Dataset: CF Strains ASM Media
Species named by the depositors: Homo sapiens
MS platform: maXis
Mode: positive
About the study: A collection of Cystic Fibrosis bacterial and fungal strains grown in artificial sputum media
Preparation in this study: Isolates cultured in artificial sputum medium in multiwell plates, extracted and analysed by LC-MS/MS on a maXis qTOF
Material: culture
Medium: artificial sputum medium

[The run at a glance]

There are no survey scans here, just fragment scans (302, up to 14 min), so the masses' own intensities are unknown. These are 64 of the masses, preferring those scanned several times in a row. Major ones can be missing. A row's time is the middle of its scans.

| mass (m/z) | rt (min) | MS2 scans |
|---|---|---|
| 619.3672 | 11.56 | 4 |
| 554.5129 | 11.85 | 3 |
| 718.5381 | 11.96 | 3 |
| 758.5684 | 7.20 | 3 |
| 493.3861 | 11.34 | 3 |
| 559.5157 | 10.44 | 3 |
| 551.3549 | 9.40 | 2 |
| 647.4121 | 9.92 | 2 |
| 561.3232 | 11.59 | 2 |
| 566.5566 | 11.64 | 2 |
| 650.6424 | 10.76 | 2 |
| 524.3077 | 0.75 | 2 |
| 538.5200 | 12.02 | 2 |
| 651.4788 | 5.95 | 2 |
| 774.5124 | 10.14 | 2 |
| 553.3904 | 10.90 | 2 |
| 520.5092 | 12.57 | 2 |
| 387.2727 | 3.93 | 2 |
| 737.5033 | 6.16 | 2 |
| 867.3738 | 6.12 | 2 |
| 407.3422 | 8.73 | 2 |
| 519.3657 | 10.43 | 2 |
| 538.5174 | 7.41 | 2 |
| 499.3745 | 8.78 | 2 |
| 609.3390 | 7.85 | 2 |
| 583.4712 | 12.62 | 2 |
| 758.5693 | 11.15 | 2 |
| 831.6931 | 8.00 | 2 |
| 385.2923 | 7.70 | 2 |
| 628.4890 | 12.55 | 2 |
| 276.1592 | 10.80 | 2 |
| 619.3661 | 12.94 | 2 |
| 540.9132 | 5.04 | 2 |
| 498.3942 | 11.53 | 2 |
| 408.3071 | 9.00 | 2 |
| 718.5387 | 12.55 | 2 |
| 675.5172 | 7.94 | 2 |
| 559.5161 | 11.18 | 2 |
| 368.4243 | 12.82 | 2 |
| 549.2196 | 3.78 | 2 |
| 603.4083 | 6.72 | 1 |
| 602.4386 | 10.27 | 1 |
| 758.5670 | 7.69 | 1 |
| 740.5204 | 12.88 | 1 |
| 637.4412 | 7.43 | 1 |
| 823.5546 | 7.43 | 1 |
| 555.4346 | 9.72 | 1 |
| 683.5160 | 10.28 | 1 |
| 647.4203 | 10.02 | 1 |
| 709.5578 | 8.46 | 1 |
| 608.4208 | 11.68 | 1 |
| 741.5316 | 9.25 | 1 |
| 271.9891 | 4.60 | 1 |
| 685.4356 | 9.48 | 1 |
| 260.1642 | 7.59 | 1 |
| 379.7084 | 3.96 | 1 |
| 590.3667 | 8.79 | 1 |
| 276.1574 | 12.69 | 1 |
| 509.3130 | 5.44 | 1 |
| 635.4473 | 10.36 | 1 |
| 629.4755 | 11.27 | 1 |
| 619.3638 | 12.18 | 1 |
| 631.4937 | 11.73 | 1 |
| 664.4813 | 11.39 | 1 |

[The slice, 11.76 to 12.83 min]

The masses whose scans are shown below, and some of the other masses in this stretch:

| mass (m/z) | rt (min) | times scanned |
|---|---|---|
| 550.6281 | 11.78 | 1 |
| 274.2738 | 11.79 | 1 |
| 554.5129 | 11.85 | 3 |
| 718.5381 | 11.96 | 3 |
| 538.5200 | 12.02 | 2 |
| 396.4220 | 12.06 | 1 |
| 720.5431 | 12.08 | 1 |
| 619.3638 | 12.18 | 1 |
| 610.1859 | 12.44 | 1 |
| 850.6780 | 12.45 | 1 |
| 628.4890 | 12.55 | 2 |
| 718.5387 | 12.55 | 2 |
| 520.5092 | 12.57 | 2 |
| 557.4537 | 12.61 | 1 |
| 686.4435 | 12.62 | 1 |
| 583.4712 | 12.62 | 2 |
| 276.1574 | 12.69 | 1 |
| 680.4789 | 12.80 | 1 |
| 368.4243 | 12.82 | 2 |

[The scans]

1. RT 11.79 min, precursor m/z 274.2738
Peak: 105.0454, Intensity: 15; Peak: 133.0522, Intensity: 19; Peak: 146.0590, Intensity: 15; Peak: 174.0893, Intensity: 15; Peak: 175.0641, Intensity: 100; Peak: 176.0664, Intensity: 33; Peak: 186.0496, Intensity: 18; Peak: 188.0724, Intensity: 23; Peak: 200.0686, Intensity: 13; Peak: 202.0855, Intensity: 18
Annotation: No confident formula. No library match.

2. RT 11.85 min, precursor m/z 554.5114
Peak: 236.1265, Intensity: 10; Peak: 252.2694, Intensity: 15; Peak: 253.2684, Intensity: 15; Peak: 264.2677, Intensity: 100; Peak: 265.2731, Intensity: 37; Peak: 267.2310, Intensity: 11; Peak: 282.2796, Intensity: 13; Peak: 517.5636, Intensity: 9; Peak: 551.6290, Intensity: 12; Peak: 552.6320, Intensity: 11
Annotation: Probably Cer 34:1;O3, C34H67NO4, as [M+H]+. Estimated probability 0.75.
Peak assignments: 282.2796: C18H36NO+; 267.2310: C17H31O2+; 264.2677: C18H34N+; 252.2694: C17H34N+

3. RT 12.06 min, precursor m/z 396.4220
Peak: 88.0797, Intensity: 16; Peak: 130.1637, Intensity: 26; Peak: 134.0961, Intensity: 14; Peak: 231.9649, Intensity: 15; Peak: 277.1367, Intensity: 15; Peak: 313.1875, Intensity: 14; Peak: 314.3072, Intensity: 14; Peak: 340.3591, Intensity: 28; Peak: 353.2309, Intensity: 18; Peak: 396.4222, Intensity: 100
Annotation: Best ion formula, uncertain: C26H54NO+. This scan alone may not settle the call. Much of the strong signal is not assigned to this ion.

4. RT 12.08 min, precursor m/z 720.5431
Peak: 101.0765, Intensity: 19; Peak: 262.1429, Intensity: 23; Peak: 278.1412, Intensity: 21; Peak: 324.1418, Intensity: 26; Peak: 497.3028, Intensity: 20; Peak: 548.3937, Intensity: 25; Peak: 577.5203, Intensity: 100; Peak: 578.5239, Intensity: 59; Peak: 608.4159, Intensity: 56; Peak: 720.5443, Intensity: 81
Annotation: Best ion formula, uncertain: C39H77NO8P+. What was isolated is the M+2 isotope of that ion. Estimated probability 0.74.

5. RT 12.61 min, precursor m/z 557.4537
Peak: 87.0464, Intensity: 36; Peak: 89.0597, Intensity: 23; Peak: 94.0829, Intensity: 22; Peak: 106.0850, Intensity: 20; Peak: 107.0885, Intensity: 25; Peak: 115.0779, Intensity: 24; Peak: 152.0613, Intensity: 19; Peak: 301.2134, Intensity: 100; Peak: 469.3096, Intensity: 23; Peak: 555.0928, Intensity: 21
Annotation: Fragments with one fitting formula: 106.0850 C4H12NO2+, 89.0597 C4H9O2+. No confident formula. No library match.

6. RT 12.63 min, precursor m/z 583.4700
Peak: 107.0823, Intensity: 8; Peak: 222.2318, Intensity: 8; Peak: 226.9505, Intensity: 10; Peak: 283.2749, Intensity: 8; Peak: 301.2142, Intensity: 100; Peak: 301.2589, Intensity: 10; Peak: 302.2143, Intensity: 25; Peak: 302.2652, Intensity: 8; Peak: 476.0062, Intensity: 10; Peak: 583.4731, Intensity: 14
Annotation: Best ion formula, uncertain: C38H63O4+. This scan alone may not settle the call. Estimated probability 0.74.
Peak assignments: 583.4731: C38H63O4+ (precursor); 301.2142: C20H29O2+

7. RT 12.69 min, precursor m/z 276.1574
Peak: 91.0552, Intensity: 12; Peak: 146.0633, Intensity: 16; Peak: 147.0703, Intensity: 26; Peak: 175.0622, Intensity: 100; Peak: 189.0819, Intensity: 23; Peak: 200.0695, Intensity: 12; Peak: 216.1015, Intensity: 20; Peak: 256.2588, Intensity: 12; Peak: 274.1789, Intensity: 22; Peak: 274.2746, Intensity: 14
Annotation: The ion is C16H22NO3+. This scan alone may not settle the call. Much of the strong signal is not assigned to this ion.

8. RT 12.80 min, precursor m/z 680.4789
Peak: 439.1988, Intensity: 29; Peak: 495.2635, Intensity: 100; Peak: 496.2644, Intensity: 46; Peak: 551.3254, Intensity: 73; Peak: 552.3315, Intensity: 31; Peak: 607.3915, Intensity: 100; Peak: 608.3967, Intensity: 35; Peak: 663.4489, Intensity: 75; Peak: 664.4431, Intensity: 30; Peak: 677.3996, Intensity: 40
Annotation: Best ion formula, uncertain: C42H67NO4P+. Estimated probability 0.59.
Peak assignments: 663.4489: C42H64O4P+ (NH3 lost); 607.3915: C38H56O4P+ (C4H11N lost); 551.3254: C34H48O4P+; 495.2635: C30H40O4P+

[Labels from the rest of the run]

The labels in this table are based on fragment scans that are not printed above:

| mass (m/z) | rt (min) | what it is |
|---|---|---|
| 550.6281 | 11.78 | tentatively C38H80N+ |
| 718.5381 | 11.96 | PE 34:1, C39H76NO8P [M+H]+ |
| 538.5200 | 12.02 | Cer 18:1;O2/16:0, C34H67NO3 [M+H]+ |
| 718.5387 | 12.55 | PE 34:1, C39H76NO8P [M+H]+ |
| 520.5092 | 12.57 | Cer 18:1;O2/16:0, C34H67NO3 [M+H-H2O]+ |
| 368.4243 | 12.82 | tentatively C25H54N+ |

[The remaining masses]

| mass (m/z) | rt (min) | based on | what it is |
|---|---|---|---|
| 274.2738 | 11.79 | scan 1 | unlabelled |
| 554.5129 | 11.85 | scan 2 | likely Cer 34:1;O3, C34H67NO4 [M+H]+ |
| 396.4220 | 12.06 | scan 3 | tentatively C26H54NO+ (the spectrum may be mixed) |
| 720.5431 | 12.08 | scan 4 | perhaps an isotope peak of C39H77NO8P+ |
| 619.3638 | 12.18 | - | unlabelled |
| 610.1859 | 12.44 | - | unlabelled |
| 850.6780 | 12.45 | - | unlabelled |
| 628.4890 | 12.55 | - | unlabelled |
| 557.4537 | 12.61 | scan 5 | unlabelled |
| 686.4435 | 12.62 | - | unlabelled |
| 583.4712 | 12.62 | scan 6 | tentatively C38H63O4+ |
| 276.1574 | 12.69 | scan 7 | probably C16H22NO3+ (the spectrum may be mixed) |
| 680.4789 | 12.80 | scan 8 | tentatively C42H67NO4P+ |